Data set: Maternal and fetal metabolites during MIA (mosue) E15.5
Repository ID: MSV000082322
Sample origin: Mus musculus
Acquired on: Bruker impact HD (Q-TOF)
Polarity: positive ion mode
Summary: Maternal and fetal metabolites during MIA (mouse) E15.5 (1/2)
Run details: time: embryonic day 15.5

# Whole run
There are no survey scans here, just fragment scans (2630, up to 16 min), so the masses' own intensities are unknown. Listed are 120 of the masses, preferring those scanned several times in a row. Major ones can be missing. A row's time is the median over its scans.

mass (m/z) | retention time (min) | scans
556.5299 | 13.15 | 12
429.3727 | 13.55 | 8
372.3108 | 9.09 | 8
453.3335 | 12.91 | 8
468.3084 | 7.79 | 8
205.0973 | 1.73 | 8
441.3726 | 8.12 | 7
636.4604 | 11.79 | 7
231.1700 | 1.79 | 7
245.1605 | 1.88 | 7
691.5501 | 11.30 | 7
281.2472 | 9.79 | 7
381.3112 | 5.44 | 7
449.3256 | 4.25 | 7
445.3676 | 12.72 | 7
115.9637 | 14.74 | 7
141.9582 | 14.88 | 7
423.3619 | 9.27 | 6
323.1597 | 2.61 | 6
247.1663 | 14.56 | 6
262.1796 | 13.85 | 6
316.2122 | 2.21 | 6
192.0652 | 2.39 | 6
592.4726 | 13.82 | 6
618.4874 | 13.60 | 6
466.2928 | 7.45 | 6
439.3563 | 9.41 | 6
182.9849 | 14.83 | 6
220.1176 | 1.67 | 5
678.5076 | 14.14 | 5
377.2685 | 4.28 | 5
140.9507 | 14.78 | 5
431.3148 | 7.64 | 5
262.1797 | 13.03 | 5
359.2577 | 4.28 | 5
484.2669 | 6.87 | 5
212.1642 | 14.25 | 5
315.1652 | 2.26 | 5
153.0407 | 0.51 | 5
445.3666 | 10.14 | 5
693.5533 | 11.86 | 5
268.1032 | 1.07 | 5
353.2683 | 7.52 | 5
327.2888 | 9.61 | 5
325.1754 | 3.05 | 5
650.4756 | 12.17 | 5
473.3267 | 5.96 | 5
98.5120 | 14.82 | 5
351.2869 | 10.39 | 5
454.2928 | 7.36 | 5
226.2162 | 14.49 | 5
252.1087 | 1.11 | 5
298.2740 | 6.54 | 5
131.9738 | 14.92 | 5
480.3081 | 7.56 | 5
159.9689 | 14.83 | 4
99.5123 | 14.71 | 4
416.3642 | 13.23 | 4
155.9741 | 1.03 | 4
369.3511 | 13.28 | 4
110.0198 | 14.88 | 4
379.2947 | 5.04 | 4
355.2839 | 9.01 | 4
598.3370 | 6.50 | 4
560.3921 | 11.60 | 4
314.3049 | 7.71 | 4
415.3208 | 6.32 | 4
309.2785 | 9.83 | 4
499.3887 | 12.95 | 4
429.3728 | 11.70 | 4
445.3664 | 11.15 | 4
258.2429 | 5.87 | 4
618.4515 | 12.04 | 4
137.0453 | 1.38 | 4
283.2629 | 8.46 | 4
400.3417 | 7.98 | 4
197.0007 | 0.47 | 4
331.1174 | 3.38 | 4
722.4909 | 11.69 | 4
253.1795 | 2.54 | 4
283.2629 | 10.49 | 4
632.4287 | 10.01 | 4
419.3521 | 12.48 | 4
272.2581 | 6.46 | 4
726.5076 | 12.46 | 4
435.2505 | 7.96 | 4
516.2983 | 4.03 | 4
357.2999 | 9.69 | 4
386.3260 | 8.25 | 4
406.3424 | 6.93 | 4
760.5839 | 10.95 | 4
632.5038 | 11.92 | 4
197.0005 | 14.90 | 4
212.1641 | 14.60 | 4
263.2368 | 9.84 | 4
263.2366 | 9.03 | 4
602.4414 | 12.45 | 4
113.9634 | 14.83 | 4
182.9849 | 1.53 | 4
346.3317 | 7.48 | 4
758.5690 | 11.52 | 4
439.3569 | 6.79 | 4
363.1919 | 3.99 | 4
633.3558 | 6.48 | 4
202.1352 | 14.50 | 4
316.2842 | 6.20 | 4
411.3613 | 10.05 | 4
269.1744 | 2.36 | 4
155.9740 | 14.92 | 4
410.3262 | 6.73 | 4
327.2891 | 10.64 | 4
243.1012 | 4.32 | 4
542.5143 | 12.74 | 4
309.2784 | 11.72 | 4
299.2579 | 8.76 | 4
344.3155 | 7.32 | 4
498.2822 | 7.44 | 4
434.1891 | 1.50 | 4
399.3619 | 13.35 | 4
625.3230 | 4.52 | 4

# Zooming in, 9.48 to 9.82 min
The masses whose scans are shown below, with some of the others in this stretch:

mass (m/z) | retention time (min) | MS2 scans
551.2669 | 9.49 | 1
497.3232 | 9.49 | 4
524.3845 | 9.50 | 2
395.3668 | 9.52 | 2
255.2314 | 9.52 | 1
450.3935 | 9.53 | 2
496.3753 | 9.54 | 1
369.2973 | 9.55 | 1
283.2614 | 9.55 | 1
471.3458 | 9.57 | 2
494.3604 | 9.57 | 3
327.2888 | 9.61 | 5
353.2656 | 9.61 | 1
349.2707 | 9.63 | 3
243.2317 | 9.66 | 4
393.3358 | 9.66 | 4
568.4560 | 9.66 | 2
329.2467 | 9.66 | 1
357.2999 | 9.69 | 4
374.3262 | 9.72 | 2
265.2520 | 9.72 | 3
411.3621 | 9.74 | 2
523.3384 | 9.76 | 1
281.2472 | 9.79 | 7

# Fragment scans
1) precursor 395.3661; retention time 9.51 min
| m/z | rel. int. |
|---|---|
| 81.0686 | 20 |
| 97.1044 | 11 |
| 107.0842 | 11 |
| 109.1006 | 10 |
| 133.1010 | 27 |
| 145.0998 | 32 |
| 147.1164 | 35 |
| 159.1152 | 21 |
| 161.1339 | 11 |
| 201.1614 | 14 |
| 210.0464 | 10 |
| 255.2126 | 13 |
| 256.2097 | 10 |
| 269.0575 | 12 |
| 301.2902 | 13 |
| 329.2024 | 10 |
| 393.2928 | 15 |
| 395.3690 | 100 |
Small ions: 147.1164 C11H15+, 133.1010 C10H13+, 109.1006 C8H13+.

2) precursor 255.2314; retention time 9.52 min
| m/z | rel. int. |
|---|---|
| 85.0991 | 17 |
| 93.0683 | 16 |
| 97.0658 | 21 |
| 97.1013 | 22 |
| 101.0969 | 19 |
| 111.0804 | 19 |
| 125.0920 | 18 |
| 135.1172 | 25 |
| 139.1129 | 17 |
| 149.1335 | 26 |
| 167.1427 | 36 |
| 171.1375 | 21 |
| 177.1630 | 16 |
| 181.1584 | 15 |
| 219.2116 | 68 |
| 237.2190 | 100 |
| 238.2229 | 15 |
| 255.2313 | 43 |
Composition C16H31O2+; not identified further.

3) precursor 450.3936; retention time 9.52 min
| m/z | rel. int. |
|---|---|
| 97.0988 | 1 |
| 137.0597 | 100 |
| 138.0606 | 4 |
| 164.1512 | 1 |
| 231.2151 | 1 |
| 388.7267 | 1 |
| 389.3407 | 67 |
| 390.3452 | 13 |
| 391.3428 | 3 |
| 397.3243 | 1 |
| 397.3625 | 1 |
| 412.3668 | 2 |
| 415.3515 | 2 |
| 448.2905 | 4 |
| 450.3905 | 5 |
Ranked ion formulas (unconfirmed): C28H52NO3+, score 0.82. The first would be C28H51NO3 as [M+H]+. Assuming C28H52NO3+: fragments: 389.3407 C26H45O2+, 137.0597 C8H9O2+.

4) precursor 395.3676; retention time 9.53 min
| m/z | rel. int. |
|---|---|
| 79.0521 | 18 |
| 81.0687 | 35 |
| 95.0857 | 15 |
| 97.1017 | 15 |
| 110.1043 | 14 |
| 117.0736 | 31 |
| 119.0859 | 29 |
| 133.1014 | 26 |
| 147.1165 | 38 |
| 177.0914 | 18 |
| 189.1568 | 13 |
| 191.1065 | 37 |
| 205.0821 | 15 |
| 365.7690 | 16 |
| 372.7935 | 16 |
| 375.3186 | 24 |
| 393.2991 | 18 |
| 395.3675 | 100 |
Small ions: 147.1165 C11H15+, 133.1014 C10H13+, 119.0859 C9H11+, 95.0857 C7H11+.

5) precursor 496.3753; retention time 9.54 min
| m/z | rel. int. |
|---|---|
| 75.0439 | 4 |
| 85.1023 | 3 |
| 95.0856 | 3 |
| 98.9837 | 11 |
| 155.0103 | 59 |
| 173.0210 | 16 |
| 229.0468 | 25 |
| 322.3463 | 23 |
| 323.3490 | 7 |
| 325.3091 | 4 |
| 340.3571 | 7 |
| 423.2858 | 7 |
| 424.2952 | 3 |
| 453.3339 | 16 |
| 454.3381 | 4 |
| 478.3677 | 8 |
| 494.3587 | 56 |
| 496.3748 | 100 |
Probably LPE O-20:0, C25H54NO6P, as [M+H]+.
Peak assignments: 496.3748 = precursor; 453.3339 = C23H50O6P+ loss of C2H5N; 423.2858 = C21H44O6P+ loss of C4H11N; 340.3571 = C22H46NO+; 325.3091 = C21H41O2+; 322.3463 = C22H44N+; 173.0210 = C3H10O6P+; 155.0103 = C3H8O5P+; 98.9837 = H4O4P+; 95.0856 = C7H11+; 75.0439 = C3H7O2+

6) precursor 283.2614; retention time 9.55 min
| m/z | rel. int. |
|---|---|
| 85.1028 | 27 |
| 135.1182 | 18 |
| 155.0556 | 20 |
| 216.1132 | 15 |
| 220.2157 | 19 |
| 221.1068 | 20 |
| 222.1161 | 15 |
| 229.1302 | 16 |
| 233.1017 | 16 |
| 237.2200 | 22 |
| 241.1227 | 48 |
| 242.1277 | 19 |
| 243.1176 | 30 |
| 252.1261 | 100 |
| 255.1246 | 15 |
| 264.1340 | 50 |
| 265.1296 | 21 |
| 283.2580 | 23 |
Losses from the precursor: C2H6O to 237.2200.

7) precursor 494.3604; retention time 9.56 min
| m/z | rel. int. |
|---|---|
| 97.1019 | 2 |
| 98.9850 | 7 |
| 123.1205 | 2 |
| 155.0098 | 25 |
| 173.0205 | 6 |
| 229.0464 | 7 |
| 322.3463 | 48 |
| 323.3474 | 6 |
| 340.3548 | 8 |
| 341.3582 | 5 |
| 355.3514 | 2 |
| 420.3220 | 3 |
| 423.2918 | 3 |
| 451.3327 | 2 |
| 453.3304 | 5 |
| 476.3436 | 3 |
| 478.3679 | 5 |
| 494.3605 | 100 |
Lipid LPE O-20:1 (C25H52NO6P, [M+H]+); chains and positions are not fixed. This scan alone may not settle the call.
Peak assignments: 494.3605 = precursor; 420.3220 = C22H47NO4P+ loss of C3H6O2; 322.3463 = C22H44N+; 173.0205 = C3H10O6P+; 155.0098 = C3H8O5P+

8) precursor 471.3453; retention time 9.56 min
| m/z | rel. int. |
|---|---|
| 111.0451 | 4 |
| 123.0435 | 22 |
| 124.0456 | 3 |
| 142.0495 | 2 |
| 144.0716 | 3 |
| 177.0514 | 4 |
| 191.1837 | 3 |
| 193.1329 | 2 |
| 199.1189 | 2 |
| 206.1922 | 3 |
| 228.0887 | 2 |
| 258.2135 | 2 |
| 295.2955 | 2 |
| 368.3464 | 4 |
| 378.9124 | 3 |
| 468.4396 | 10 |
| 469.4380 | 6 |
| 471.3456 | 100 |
Composition C30H47O4+; not identified further. This scan alone may not settle the call.

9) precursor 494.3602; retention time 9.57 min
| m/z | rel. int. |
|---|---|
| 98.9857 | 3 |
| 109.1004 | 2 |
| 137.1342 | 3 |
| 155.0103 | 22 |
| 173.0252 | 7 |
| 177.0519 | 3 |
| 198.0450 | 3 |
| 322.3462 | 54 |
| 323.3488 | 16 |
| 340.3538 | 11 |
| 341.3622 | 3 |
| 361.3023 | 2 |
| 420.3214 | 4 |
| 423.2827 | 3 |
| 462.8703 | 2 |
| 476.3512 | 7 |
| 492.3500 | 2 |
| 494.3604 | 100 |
Lipid LPE O-20:1 (C25H52NO6P, [M+H]+); chains and positions are not fixed.
Peak assignments: 494.3604 = precursor; 322.3462 = C22H44N+; 155.0103 = C3H8O5P+

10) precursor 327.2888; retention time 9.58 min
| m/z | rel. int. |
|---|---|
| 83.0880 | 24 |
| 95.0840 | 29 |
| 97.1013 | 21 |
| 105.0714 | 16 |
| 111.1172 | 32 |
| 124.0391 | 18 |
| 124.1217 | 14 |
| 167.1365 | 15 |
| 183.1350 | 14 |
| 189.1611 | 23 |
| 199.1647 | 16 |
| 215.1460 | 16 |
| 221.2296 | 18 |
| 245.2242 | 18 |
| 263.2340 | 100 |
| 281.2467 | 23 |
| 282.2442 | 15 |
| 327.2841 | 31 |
Composition C20H39O3+; not identified further. Much of the strong signal is not assigned to this ion.

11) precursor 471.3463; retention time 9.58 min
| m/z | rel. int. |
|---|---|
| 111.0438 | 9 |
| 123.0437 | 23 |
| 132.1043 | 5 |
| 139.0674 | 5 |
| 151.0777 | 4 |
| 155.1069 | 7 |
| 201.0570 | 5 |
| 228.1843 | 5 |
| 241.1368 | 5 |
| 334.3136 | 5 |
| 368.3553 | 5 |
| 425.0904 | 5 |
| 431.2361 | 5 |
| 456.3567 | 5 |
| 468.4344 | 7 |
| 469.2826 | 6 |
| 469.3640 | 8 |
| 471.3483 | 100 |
Composition C30H47O4+; not identified further.

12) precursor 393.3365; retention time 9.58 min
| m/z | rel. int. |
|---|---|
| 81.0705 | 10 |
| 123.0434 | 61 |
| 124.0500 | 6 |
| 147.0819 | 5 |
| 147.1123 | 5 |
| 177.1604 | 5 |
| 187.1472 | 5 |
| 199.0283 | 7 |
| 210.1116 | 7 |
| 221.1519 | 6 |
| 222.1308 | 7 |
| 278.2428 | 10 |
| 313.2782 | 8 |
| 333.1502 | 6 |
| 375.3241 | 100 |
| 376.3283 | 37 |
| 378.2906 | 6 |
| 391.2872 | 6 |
Small ions: 147.1123 C6H15N2O2+, 124.0500 C5H6N3O+, 123.0434 C7H7O2+.

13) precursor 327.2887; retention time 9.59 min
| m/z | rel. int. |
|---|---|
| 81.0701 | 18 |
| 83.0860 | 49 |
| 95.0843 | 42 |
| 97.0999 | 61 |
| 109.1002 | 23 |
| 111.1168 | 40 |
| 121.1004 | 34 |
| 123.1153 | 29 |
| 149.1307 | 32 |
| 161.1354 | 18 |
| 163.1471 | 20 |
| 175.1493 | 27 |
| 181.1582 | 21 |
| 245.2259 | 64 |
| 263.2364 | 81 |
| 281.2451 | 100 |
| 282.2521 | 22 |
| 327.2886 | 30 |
Composition C20H39O3+; not identified further.

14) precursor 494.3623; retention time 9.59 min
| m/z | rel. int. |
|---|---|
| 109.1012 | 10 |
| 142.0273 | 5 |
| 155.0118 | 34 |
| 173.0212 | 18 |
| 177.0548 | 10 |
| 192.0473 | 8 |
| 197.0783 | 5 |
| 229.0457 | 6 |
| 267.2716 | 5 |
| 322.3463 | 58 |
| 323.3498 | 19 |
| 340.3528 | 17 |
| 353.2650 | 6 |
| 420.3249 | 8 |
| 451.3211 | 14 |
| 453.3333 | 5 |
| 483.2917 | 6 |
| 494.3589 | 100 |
Composition C25H53NO6P+; not identified further. This scan alone may not settle the call.

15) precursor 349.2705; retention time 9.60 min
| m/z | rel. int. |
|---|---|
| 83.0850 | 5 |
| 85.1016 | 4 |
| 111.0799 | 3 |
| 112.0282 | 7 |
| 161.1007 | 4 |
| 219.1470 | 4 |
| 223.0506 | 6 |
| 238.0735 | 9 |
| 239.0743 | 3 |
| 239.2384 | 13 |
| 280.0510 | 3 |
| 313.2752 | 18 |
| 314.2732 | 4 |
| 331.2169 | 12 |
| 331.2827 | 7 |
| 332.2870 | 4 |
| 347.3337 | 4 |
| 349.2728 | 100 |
Composition C20H38NaO3+; not identified further. Another ion of the same compound would help confirm this.

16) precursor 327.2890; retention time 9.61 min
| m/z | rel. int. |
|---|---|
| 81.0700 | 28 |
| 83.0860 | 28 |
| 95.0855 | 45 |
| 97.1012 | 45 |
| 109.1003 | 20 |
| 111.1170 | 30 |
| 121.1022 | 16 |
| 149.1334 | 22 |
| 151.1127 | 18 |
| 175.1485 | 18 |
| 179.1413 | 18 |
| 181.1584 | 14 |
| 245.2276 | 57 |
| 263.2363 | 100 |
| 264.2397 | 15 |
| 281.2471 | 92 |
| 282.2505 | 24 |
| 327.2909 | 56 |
Losses from the precursor: C2H6O to 281.2471. Small ions: 111.1170 C8H15+, 97.1012 C7H13+, 95.0855 C7H11+, 81.0700 C6H9+.

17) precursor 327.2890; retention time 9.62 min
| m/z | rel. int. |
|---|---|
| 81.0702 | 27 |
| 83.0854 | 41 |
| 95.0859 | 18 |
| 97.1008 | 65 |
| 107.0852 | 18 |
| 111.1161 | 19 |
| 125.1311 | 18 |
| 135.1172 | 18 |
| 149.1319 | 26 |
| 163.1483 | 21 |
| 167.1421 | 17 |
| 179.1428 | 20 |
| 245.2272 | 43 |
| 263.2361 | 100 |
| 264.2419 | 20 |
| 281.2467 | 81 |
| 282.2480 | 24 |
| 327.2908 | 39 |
Level 3: related to FA 18:2 ethyl ester, with +H2O (+18.0106 Da). That gives C20H39O3+. Most simply water added: a hydrated form, or a less dehydrated ion of the same compound, position undetermined. The formula is firmer than the structure.
Peak assignments: 327.2908 = precursor; 281.2467 = C18H33O2+ loss of C2H6O; 263.2361 = C18H31O+; 179.1428 = C12H19O+; 167.1421 = C11H19O+; 163.1483 = C12H19+; 149.1319 = C11H17+; 135.1172 = C10H15+; 111.1161 = C8H15+; 107.0852 = C8H11+; 97.1008 = C7H13+; 95.0859 = C7H11+; 83.0854 = C6H11+; 81.0702 = C6H9+

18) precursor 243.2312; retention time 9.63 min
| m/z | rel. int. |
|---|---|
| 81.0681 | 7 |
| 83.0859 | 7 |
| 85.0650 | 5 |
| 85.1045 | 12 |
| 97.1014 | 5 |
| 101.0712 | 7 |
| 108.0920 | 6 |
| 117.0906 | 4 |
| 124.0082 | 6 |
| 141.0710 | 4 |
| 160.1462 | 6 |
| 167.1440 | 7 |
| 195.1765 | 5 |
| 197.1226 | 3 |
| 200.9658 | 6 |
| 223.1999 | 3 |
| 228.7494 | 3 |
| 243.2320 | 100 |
Ion formula probably C15H31O2+. This scan alone may not settle the call.

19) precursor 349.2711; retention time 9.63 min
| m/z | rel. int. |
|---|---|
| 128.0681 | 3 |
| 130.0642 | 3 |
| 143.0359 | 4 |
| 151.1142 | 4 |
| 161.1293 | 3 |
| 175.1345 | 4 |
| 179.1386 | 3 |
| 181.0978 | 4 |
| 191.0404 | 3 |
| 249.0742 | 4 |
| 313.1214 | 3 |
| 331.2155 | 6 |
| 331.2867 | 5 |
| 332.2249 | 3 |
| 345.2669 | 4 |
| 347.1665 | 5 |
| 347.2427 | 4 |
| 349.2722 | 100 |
Composition C20H38NaO3+; not identified further. Another ion of the same compound would help confirm this.

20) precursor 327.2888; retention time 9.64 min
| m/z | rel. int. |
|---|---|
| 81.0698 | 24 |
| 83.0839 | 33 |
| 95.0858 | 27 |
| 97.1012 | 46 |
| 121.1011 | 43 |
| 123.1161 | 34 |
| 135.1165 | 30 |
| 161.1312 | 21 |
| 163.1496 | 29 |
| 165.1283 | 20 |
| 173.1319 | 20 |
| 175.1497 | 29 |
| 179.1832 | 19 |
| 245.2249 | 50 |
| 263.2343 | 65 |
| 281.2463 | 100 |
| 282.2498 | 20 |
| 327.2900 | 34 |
Composition C20H39O3+; not identified further.

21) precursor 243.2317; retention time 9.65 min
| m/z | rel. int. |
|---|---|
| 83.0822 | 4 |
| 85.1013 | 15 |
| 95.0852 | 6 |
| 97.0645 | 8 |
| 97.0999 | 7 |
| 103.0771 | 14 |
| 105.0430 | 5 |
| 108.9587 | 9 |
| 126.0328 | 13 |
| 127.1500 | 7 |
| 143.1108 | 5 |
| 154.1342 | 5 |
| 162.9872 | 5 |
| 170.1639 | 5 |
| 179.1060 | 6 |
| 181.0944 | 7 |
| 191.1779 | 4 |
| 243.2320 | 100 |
Ion C15H31O2+, likely [M+H]+ of C15H30O2; structure open.

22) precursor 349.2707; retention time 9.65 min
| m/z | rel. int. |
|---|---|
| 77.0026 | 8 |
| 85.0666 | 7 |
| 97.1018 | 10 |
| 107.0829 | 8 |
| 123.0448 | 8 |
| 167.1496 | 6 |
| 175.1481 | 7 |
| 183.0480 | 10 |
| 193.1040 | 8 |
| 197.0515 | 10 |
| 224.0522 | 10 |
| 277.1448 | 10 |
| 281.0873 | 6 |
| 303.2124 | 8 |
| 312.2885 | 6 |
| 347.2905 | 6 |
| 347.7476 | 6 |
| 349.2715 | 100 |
Ion formula probably C20H38NaO3+. Another ion of the same compound would help confirm this.

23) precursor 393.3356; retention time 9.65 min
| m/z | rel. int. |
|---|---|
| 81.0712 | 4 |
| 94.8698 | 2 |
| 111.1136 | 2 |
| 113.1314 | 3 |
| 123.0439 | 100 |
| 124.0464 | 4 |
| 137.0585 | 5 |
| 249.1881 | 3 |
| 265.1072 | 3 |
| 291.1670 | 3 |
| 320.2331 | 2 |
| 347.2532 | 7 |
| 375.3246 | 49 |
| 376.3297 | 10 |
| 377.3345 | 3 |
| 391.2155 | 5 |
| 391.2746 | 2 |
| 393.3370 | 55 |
Losses from the precursor: H2O to 375.3246. Small ions: 123.0439 C7H7O2+.

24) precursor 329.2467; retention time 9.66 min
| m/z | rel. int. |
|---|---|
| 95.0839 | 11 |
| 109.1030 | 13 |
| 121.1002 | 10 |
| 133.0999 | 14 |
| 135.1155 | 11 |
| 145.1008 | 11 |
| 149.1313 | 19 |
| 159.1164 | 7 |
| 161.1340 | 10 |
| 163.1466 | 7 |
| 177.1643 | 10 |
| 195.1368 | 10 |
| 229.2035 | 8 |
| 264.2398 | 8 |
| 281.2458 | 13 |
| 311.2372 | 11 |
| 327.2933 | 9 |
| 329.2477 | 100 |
Ion formula probably C22H33O2+.

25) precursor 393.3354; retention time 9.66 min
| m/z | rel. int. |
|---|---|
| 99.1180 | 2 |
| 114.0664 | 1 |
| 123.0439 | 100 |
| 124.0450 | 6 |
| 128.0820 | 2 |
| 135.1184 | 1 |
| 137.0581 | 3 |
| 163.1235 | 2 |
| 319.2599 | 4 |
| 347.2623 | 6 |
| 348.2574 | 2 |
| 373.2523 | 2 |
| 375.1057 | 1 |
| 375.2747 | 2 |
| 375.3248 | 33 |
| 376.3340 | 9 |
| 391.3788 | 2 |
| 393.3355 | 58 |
Ion C25H45O3+, likely [M+H]+ of C25H44O3; structure open.
Peak assignments: 393.3355 = precursor; 375.3248 = C25H43O2+ loss of H2O; 123.0439 = C7H7O2+

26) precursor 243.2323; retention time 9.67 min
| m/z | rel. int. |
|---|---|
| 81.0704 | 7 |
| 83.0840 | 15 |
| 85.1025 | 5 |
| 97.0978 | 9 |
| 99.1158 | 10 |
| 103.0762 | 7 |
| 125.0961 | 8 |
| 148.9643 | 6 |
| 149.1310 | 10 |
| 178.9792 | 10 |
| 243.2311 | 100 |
Ion C15H31O2+, likely [M+H]+ of C15H30O2; structure open.

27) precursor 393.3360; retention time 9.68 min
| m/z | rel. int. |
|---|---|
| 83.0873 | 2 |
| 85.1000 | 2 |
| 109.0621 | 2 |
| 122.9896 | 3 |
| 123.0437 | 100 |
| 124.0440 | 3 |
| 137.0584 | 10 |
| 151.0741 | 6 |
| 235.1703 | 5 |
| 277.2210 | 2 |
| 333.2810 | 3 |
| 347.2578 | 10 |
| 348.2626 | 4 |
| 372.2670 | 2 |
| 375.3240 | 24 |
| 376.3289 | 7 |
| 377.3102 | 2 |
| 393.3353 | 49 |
Losses from the precursor: H2O to 375.3240. Small ions: 123.0437 C7H7O2+.

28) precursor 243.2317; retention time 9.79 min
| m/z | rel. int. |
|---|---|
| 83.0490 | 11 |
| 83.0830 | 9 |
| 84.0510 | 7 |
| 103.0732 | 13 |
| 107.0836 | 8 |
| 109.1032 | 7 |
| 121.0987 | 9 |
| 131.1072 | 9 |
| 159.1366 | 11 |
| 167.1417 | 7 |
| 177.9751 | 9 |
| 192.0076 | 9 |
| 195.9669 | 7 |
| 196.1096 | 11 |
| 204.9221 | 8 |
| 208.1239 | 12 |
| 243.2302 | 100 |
Ion formula probably C15H31O2+.

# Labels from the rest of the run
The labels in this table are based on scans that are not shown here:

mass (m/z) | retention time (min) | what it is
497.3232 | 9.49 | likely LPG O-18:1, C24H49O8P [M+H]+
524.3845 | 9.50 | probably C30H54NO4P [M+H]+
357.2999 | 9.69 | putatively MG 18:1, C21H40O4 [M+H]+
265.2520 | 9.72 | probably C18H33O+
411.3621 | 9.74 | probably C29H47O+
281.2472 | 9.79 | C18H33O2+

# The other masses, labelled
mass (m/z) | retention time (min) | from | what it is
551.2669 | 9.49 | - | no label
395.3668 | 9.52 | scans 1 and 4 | no label
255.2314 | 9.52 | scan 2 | probably C16H31O2+
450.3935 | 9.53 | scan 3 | no label
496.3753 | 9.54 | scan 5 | likely LPE O-20:0, C25H54NO6P [M+H]+
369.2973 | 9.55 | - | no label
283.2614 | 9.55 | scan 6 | no label
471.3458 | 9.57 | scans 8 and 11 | probably C30H47O4+
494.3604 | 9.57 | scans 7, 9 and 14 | likely LPE O-20:1, C25H52NO6P [M+H]+
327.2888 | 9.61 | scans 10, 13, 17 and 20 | probably C20H39O3+ (the spectrum may be mixed)
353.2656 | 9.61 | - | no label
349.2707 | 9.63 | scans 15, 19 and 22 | probably C20H38NaO3+
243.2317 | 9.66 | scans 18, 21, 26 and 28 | probably C15H30O2 [M+H]+
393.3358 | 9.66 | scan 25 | probably C25H44O3 [M+H]+
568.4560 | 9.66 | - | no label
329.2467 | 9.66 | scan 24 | tentatively C22H33O2+
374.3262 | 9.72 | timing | probably [M+NH4]+ of the molecule that gives 357.2999 (putatively MG 18:1)
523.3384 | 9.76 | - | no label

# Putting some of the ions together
- At 9.69 min, 2 masses probably come from one molecule, putatively MG 18:1 (C21H40O4): 357.2999 [M+H]+ and 374.3262 [M+NH4]+.